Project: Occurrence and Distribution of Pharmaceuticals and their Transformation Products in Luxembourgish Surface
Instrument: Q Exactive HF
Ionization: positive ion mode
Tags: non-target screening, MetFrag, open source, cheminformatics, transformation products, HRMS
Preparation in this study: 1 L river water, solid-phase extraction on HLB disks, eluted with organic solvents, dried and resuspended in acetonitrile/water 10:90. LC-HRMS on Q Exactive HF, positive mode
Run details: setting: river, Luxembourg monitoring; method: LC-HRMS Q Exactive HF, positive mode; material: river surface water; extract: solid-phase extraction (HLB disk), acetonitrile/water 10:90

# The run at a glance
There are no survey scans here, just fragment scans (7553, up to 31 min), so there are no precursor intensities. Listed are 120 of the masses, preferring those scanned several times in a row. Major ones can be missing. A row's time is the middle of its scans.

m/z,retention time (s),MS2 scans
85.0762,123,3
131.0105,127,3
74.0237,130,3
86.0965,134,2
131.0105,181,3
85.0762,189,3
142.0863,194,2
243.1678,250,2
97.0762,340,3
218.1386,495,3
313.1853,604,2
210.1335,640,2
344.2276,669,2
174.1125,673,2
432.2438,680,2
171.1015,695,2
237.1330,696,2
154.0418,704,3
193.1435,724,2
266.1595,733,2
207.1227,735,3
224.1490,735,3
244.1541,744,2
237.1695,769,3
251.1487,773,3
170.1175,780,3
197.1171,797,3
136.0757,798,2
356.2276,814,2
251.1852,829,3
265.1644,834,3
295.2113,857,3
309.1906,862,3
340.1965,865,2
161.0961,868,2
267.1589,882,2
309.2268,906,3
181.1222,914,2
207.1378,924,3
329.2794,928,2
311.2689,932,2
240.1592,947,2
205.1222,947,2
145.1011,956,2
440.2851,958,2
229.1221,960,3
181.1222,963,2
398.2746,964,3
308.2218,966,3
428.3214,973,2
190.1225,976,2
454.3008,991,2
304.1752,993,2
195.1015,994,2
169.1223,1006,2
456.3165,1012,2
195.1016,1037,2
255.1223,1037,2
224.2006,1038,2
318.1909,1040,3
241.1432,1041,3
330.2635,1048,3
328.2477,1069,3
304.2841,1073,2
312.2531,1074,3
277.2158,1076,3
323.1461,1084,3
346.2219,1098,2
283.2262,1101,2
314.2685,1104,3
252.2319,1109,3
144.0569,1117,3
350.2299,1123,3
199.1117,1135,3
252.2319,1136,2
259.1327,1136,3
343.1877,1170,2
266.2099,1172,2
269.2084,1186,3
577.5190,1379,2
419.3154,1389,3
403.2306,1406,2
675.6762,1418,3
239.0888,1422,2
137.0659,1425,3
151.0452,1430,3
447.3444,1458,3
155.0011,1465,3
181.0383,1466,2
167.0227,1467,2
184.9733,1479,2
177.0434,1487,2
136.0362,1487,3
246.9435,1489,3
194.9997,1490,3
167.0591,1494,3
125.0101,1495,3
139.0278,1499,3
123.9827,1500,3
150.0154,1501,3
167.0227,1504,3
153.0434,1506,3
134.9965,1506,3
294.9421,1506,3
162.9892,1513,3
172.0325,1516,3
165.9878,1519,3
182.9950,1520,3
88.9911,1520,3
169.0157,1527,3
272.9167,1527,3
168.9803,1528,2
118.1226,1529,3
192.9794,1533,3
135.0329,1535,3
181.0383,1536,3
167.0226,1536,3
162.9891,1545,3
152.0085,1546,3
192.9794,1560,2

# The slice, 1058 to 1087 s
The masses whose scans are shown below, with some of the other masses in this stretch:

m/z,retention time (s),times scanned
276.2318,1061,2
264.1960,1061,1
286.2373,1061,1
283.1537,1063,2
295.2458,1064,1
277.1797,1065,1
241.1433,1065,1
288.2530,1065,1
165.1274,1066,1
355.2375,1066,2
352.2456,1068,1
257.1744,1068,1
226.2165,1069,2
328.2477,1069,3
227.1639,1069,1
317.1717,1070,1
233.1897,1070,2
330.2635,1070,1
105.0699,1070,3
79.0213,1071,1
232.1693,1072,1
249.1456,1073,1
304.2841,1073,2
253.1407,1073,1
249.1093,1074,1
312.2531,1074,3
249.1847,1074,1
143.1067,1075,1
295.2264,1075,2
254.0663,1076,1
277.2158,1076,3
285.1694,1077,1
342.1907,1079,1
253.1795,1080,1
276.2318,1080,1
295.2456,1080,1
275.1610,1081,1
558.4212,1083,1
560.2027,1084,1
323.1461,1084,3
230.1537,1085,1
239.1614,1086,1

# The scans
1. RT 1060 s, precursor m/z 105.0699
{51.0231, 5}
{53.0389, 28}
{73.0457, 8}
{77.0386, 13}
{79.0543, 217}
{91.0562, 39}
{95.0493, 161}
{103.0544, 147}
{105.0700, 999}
The ion is C8H9+.

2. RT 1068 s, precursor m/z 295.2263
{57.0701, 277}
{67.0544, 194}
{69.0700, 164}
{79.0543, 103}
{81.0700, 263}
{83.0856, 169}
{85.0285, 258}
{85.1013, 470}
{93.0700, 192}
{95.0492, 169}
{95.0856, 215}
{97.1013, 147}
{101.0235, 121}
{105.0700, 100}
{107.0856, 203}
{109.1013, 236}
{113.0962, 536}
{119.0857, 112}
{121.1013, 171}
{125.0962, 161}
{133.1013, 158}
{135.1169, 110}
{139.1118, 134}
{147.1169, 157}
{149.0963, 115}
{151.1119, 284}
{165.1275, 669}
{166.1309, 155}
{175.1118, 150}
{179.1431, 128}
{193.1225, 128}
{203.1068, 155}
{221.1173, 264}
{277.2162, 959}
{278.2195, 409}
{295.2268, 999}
The ion is C18H31O3+. (p = 1.00).
Peak formulas, by exact mass: 57.0701 C4H9+ | 67.0544 C5H7+ | 69.0700 C5H9+ | 79.0543 C6H7+ | 81.0700 C6H9+ | 83.0856 C6H11+ | 85.0285 C4H5O2+ | 85.1013 C6H13+ | 93.0700 C7H9+ | 95.0492 C6H7O+ | 95.0856 C7H11+ | 97.1013 C7H13+ | 101.0235 C4H5O3+ | 105.0700 C8H9+ | 107.0856 C8H11+ | 109.1013 C8H13+ | 113.0962 C7H13O+ | 119.0857 C9H11+ | 121.1013 C9H13+ | 125.0962 C8H13O+ | 133.1013 C10H13+ | 135.1169 C10H15+ | 139.1118 C9H15O+ | 147.1169 C11H15+ | 149.0963 C10H13O+ | 151.1119 C10H15O+ | 165.1275 C11H17O+ | 179.1431 C12H19O+ | 193.1225 C12H17O2+ | 277.2162 C18H29O2+ loss of H2O | 295.2268 C18H31O3+ precursor

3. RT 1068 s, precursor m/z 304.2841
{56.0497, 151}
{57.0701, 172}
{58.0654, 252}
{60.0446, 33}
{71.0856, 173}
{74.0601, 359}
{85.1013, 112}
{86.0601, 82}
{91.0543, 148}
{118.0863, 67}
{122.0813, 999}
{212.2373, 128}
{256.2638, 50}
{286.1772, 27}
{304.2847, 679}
[M+H]+ of C17H37NO3; a weak lead is N,N-bis(2-hydroxyethyl)tridecan-1-amine oxide, CCCCCCCCCCCCC[N+]([O-])(CCO)CCO or something close to it. (p = 0.51).
Peak formulas, by exact mass: 56.0497 C3H6N+ | 57.0701 C4H9+ | 58.0654 C3H8N+ | 71.0856 C5H11+ | 74.0601 C3H8NO+ | 85.1013 C6H13+ | 86.0601 C4H8NO+ | 91.0543 C7H7+ | 118.0863 C5H12NO2+ | 122.0813 C4H12NO3+ | 212.2373 C14H30N+ loss of C3H8O3 | 256.2638 C16H34NO+ loss of CH4O2 | 304.2847 C17H38NO3+ precursor

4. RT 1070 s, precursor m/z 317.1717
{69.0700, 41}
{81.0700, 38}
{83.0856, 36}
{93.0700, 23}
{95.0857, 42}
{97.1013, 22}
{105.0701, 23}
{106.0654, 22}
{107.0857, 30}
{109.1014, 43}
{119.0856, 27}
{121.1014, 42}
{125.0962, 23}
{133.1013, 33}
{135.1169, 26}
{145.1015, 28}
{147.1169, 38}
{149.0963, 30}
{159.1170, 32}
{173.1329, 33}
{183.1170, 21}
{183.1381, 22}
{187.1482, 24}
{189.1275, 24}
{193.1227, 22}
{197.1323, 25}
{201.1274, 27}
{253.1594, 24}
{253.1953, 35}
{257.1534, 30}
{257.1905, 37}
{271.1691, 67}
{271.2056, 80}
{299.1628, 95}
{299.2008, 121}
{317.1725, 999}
Ion formula probably C17H26NaO4+. (p = 0.59).
Peak formulas, by exact mass: 69.0700 C5H9+ | 81.0700 C6H9+ | 83.0856 C6H11+ | 93.0700 C7H9+ | 95.0857 C7H11+ | 97.1013 C7H13+ | 105.0701 C8H9+ | 107.0857 C8H11+ | 109.1014 C8H13+ | 119.0856 C9H11+ | 121.1014 C9H13+ | 125.0962 C8H13O+ | 133.1013 C10H13+ | 135.1169 C10H15+ | 145.1015 C11H13+ | 147.1169 C11H15+ | 149.0963 C10H13O+ | 159.1170 C12H15+ | 173.1329 C13H17+ | 183.1170 C14H15+ | 183.1381 C11H19O2+ | 187.1482 C14H19+ | 189.1275 C13H17O+ | 193.1227 C12H17O2+ | 197.1323 C15H17+ | 201.1274 C14H17O+ | 257.1534 C17H21O2+ | 299.1628 C17H24NaO3+ loss of H2O | 317.1725 C17H26NaO4+ precursor

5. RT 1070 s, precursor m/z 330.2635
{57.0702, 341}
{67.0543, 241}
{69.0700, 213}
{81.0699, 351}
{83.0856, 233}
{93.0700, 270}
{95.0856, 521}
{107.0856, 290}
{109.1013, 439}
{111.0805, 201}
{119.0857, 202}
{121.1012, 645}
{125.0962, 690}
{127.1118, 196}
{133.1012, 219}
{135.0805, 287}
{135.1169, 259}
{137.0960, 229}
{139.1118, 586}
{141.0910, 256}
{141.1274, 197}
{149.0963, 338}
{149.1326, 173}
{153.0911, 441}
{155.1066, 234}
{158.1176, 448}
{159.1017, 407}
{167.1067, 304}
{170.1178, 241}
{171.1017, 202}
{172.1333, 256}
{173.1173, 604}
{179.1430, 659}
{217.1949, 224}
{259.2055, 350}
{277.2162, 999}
The ion is C18H36NO4+. (p = 1.00).
Peak formulas, by exact mass: 57.0702 C4H9+ | 67.0543 C5H7+ | 69.0700 C5H9+ | 81.0699 C6H9+ | 83.0856 C6H11+ | 93.0700 C7H9+ | 95.0856 C7H11+ | 107.0856 C8H11+ | 109.1013 C8H13+ | 111.0805 C7H11O+ | 119.0857 C9H11+ | 121.1012 C9H13+ | 125.0962 C8H13O+ | 127.1118 C8H15O+ | 133.1012 C10H13+ | 135.0805 C9H11O+ | 135.1169 C10H15+ | 137.0960 C9H13O+ | 139.1118 C9H15O+ | 141.0910 C8H13O2+ | 141.1274 C9H17O+ | 149.0963 C10H13O+ | 149.1326 C11H17+ | 153.0911 C9H13O2+ | 155.1066 C9H15O2+ | 158.1176 C8H16NO2+ | 159.1017 C8H15O3+ | 167.1067 C10H15O2+ | 170.1178 C9H16NO2+ | 171.1017 C9H15O3+ | 172.1333 C9H18NO2+ | 173.1173 C9H17O3+ | 179.1430 C12H19O+ | 217.1949 C16H25+ | 259.2055 C18H27O+ | 277.2162 C18H29O2+ loss of 2 H2O + NH3

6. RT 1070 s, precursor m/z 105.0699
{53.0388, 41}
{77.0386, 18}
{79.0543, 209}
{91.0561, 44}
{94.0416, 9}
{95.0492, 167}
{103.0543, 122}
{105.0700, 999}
The ion is C8H9+.

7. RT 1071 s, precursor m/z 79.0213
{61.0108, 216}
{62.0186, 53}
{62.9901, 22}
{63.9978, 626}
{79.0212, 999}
C2H6OS, seen as [M+H]+; assigned to Dimethyl sulfoxide, C[S+](C)[O-]. (p = 0.90).
Possible structures for C2H6OS [M+H]+ (probability): 0.90 Dimethyl sulfoxide, C[S+](C)[O-] | 0.10 something else
Peak formulas, by exact mass: 61.0108 C2H5S+ loss of H2O | 79.0212 C2H7OS+ precursor

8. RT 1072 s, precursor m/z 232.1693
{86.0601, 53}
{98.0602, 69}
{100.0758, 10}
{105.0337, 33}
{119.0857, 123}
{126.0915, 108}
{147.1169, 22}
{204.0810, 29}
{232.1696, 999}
Ion C15H22NO+, likely [M+H]+ of C15H21NO; structure open. (p = 0.96). Likely class: Benzene and substituted derivatives.
Peak formulas, by exact mass: 86.0601 C4H8NO+ | 98.0602 C5H8NO+ | 100.0758 C5H10NO+ | 105.0337 C7H5O+ | 119.0857 C9H11+ | 126.0915 C7H12NO+ | 147.1169 C11H15+ loss of C4H7NO | 232.1696 C15H22NO+ precursor

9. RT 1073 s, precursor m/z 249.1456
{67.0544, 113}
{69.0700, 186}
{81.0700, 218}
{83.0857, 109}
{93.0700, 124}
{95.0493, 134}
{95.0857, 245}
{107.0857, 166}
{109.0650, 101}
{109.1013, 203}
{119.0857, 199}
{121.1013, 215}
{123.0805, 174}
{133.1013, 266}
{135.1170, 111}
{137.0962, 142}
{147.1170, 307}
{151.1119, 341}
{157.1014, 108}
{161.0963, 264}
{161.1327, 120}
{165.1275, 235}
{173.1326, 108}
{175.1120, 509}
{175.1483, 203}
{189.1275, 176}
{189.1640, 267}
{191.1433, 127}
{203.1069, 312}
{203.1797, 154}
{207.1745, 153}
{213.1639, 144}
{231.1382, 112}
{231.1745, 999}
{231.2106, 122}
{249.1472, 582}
Ion formula probably C13H22NaO3+. Another ion of the same compound would help confirm this. (p = 0.60).
Peak formulas, by exact mass: 67.0544 C5H7+ | 69.0700 C5H9+ | 81.0700 C6H9+ | 83.0857 C6H11+ | 93.0700 C7H9+ | 95.0493 C6H7O+ | 95.0857 C7H11+ | 107.0857 C8H11+ | 109.0650 C7H9O+ | 109.1013 C8H13+ | 119.0857 C9H11+ | 121.1013 C9H13+ | 123.0805 C8H11O+ | 133.1013 C10H13+ | 135.1170 C10H15+ | 137.0962 C9H13O+ | 147.1170 C11H15+ | 151.1119 C10H15O+ loss of C3H7NaO2 | 157.1014 C12H13+ | 161.0963 C11H13O+ | 161.1327 C12H17+ | 165.1275 C11H17O+ loss of C2H5NaO2 | 173.1326 C13H17+ | 175.1120 C12H15O+ | 175.1483 C13H19+ | 189.1275 C13H17O+ | 191.1433 C13H19O+ | 249.1472 C13H22NaO3+ precursor

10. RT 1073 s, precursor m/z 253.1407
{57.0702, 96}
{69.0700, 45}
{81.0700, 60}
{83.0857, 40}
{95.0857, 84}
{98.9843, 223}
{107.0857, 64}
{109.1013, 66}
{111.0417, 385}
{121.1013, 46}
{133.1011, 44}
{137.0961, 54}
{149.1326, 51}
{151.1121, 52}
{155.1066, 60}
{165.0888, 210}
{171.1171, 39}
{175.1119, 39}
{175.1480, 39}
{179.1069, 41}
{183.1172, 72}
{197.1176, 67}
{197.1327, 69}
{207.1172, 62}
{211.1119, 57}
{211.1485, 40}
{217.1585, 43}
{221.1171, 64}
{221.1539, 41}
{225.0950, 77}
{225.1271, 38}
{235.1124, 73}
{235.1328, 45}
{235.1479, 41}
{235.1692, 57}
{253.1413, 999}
Ion C12H22NaO4+, likely [M+Na]+ of C12H22O4; structure open. (p = 0.75).
Possible structures for C12H22O4 [M+Na]+ (probability): 0.43 3-butanoyloxyoctanoic acid, CCCCCC(CC(=O)O)OC(=O)CCC | 0.57 something else
Peak formulas, by exact mass: 57.0702 C4H9+ | 69.0700 C5H9+ | 81.0700 C6H9+ | 83.0857 C6H11+ | 95.0857 C7H11+ | 107.0857 C8H11+ | 109.1013 C8H13+ | 111.0417 C4H8NaO2+ | 121.1013 C9H13+ | 133.1011 C10H13+ | 137.0961 C9H13O+ | 149.1326 C11H17+ | 151.1121 C10H15O+ | 155.1066 C9H15O2+ loss of C3H7NaO2 | 165.0888 C8H14NaO2+ loss of C4H8O2 | 175.1119 C12H15O+ | 179.1069 C11H15O2+ | 197.1176 C11H17O3+ | 253.1413 C12H22NaO4+ precursor

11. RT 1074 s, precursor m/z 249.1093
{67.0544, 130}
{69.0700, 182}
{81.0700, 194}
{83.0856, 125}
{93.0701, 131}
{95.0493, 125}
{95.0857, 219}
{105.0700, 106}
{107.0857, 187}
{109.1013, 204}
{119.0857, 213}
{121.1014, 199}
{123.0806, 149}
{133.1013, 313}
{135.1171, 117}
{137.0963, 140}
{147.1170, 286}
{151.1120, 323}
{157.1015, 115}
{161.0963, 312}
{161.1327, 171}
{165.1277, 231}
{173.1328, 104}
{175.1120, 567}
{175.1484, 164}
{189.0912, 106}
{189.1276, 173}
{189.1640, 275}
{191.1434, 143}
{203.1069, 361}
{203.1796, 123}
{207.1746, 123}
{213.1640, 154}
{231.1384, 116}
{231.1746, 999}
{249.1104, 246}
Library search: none. Formula: undetermined. By mass alone: 165.1277 C11H17O+, 151.1120 C10H15O+, 147.1170 C11H15+, 137.0963 C9H13O+, 135.1171 C10H15+, 133.1013 C10H13+, 123.0806 C8H11O+, 121.1014 C9H13+, 119.0857 C9H11+, 109.1013 C8H13+, 107.0857 C8H11+, 105.0700 C8H9+, 95.0857 C7H11+, 95.0493 C6H7O+, 93.0701 C7H9+, 83.0856 C6H11+, 81.0700 C6H9+, 69.0700 C5H9+, 67.0544 C5H7+.

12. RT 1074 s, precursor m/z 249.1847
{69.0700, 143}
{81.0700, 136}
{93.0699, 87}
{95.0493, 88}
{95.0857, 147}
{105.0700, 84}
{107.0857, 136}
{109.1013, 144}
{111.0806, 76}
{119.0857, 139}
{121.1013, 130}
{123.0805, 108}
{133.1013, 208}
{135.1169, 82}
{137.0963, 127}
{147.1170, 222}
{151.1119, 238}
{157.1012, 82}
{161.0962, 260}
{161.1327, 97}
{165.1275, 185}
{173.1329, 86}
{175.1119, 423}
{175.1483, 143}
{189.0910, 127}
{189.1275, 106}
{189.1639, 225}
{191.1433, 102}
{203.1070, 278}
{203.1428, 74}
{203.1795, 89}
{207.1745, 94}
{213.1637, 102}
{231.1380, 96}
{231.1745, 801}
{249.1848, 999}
Ion C16H25O2+, likely [M+H]+ of C16H24O2; structure open. (p = 0.76).
Peak formulas, by exact mass: 69.0700 C5H9+ | 81.0700 C6H9+ | 93.0699 C7H9+ | 95.0493 C6H7O+ | 95.0857 C7H11+ | 105.0700 C8H9+ | 107.0857 C8H11+ | 109.1013 C8H13+ | 111.0806 C7H11O+ | 119.0857 C9H11+ | 121.1013 C9H13+ | 123.0805 C8H11O+ | 133.1013 C10H13+ | 135.1169 C10H15+ | 137.0963 C9H13O+ | 147.1170 C11H15+ | 151.1119 C10H15O+ loss of C6H10O | 161.0962 C11H13O+ loss of C5H12O | 161.1327 C12H17+ loss of C4H8O2 | 165.1275 C11H17O+ loss of C5H8O | 173.1329 C13H17+ loss of C3H8O2 | 175.1119 C12H15O+ loss of C4H10O | 175.1483 C13H19+ loss of C3H6O2 | 189.1275 C13H17O+ loss of C3H8O | 189.1639 C14H21+ loss of C2H4O2 | 191.1433 C13H19O+ loss of C3H6O | 203.1428 C14H19O+ loss of C2H6O | 203.1795 C15H23+ loss of CH2O2 | 207.1745 C14H23O+ loss of C2H2O | 213.1637 C16H21+ loss of 2 H2O | 231.1745 C16H23O+ loss of H2O | 249.1848 C16H25O2+ precursor

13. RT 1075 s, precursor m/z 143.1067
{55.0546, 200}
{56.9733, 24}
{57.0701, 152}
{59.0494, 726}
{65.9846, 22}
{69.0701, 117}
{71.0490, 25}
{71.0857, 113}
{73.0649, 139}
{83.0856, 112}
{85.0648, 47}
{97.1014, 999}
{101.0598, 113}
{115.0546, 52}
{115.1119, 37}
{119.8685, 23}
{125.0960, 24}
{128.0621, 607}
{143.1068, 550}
Ion C8H15O2+, likely [M+H]+ of C8H14O2; structure open. (p = 0.77).
Peak formulas, by exact mass: 55.0546 C4H7+ loss of C4H8O2 | 57.0701 C4H9+ loss of C4H6O2 | 59.0494 C3H7O+ loss of C5H8O | 69.0701 C5H9+ loss of C3H6O2 | 71.0857 C5H11+ loss of C3H4O2 | 73.0649 C4H9O+ loss of C4H6O | 83.0856 C6H11+ loss of C2H4O2 | 85.0648 C5H9O+ loss of C3H6O | 97.1014 C7H13+ loss of CH2O2 | 101.0598 C5H9O2+ loss of C3H6 | 143.1068 C8H15O2+ precursor

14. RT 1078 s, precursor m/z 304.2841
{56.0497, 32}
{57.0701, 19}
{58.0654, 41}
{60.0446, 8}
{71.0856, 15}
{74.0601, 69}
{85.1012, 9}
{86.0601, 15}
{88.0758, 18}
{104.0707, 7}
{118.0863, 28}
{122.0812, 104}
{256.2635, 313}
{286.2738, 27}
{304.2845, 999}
[M+H]+ of C17H37NO3; a weak lead is N,N-bis(2-hydroxyethyl)tridecan-1-amine oxide, CCCCCCCCCCCCC[N+]([O-])(CCO)CCO or something close to it. (p = 0.56). Likely class: Organonitrogen compounds.
Peak formulas, by exact mass: 56.0497 C3H6N+ | 57.0701 C4H9+ | 58.0654 C3H8N+ | 71.0856 C5H11+ | 74.0601 C3H8NO+ | 86.0601 C4H8NO+ | 88.0758 C4H10NO+ | 118.0863 C5H12NO2+ | 122.0812 C4H12NO3+ | 256.2635 C16H34NO+ loss of CH4O2 | 286.2738 C17H36NO2+ loss of H2O | 304.2845 C17H38NO3+ precursor

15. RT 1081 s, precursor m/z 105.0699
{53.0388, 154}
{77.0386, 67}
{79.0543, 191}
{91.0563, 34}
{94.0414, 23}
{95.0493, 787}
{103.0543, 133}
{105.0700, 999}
The ion is C8H9+.

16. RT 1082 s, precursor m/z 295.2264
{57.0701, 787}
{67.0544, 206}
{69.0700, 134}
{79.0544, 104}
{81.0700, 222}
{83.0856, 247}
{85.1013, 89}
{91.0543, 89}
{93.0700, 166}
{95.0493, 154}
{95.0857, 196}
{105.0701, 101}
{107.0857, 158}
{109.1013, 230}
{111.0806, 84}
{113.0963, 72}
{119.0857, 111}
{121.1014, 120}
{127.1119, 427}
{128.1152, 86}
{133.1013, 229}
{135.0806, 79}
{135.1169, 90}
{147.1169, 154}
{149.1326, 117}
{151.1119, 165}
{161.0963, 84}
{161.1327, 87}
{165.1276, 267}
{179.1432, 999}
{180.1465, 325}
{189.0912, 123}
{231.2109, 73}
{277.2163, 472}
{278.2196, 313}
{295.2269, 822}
The ion is C18H31O3+. (p = 1.00).
Peak formulas, by exact mass: 57.0701 C4H9+ | 67.0544 C5H7+ | 69.0700 C5H9+ | 79.0544 C6H7+ | 81.0700 C6H9+ | 83.0856 C6H11+ | 85.1013 C6H13+ | 91.0543 C7H7+ | 93.0700 C7H9+ | 95.0493 C6H7O+ | 95.0857 C7H11+ | 105.0701 C8H9+ | 107.0857 C8H11+ | 109.1013 C8H13+ | 111.0806 C7H11O+ | 113.0963 C7H13O+ | 119.0857 C9H11+ | 121.1014 C9H13+ | 127.1119 C8H15O+ | 133.1013 C10H13+ | 135.0806 C9H11O+ | 135.1169 C10H15+ | 147.1169 C11H15+ | 149.1326 C11H17+ | 151.1119 C10H15O+ | 161.0963 C11H13O+ | 161.1327 C12H17+ | 165.1276 C11H17O+ | 179.1432 C12H19O+ | 231.2109 C17H27+ loss of CH2O2 + H2O | 277.2163 C18H29O2+ loss of H2O | 295.2269 C18H31O3+ precursor

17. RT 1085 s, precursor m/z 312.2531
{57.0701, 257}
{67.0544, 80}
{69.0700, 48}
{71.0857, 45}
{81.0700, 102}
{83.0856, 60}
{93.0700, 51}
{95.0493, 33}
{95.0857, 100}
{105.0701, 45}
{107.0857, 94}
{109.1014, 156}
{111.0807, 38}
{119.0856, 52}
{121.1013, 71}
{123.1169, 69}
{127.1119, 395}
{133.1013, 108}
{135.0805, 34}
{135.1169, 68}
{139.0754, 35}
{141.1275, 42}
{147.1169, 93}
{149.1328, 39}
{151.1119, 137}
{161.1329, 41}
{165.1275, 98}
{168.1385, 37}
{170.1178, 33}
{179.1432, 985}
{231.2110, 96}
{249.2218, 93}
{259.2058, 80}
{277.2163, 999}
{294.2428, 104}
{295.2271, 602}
Ion C18H34NO3+, likely [M+NH4]+ of C18H30O3; structure open. (p = 0.82).
Possible structures for C18H30O3 [M+NH4]+ (probability): 0.14 7-(5-heptylfuran-2-yl)heptanoic acid, CCCCCCCc1ccc(CCCCCCC(=O)O)o1 | 0.86 something else
Peak formulas, by exact mass: 57.0701 C4H9+ | 67.0544 C5H7+ | 69.0700 C5H9+ | 71.0857 C5H11+ | 81.0700 C6H9+ | 83.0856 C6H11+ | 93.0700 C7H9+ | 95.0857 C7H11+ | 105.0701 C8H9+ | 107.0857 C8H11+ | 109.1014 C8H13+ | 119.0856 C9H11+ | 121.1013 C9H13+ | 123.1169 C9H15+ | 127.1119 C8H15O+ | 133.1013 C10H13+ | 135.1169 C10H15+ | 141.1275 C9H17O+ | 147.1169 C11H15+ | 151.1119 C10H15O+ | 161.1329 C12H17+ | 165.1275 C11H17O+ | 179.1432 C12H19O+ | 231.2110 C17H27+ | 249.2218 C17H29O+ loss of CH5NO2 | 259.2058 C18H27O+ loss of 2 H2O + NH3 | 277.2163 C18H29O2+ loss of H2O + NH3 | 294.2428 C18H32NO2+ loss of H2O | 295.2271 C18H31O3+ loss of NH3

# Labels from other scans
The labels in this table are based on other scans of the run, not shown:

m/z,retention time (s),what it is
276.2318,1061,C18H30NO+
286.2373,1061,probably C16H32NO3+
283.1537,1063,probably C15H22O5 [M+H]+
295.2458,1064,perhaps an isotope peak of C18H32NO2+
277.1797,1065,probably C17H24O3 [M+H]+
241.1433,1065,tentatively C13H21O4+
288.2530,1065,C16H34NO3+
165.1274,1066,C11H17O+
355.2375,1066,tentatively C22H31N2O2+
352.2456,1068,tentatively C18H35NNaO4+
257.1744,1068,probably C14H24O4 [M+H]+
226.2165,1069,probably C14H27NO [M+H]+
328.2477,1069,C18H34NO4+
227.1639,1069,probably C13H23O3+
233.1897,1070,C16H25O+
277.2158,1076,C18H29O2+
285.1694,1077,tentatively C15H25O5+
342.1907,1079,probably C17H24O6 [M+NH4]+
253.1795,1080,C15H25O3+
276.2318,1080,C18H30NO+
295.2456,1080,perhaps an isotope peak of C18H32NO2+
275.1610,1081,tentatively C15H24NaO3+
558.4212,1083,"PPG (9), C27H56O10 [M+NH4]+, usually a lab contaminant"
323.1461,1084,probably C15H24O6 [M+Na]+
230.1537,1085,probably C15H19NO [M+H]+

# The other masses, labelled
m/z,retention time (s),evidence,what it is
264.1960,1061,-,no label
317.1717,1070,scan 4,tentatively C17H26NaO4+
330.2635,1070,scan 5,C18H36NO4+
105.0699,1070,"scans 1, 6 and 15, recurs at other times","probably C8H9+ (perhaps background, or a peak's tail)"
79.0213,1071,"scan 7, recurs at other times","Dimethyl sulfoxide, C2H6OS [M+H]+, usually a lab contaminant (perhaps background, or a peak's tail)"
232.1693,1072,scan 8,probably C15H21NO [M+H]+
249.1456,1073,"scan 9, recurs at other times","tentatively C13H22NaO3+ (perhaps background, or a peak's tail)"
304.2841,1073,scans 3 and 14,"tentatively N,N-bis(2-hydroxyethyl)tridecan-1-amine oxide or an isomer, C17H37NO3 [M+H]+, usually a lab contaminant"
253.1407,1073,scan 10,probably C12H22O4 [M+Na]+
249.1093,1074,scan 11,no label
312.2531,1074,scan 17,probably C18H30O3 [M+NH4]+
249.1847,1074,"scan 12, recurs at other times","probably C16H24O2 [M+H]+ (perhaps background, or a peak's tail)"
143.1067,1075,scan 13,probably C8H14O2 [M+H]+
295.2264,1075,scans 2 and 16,C18H31O3+
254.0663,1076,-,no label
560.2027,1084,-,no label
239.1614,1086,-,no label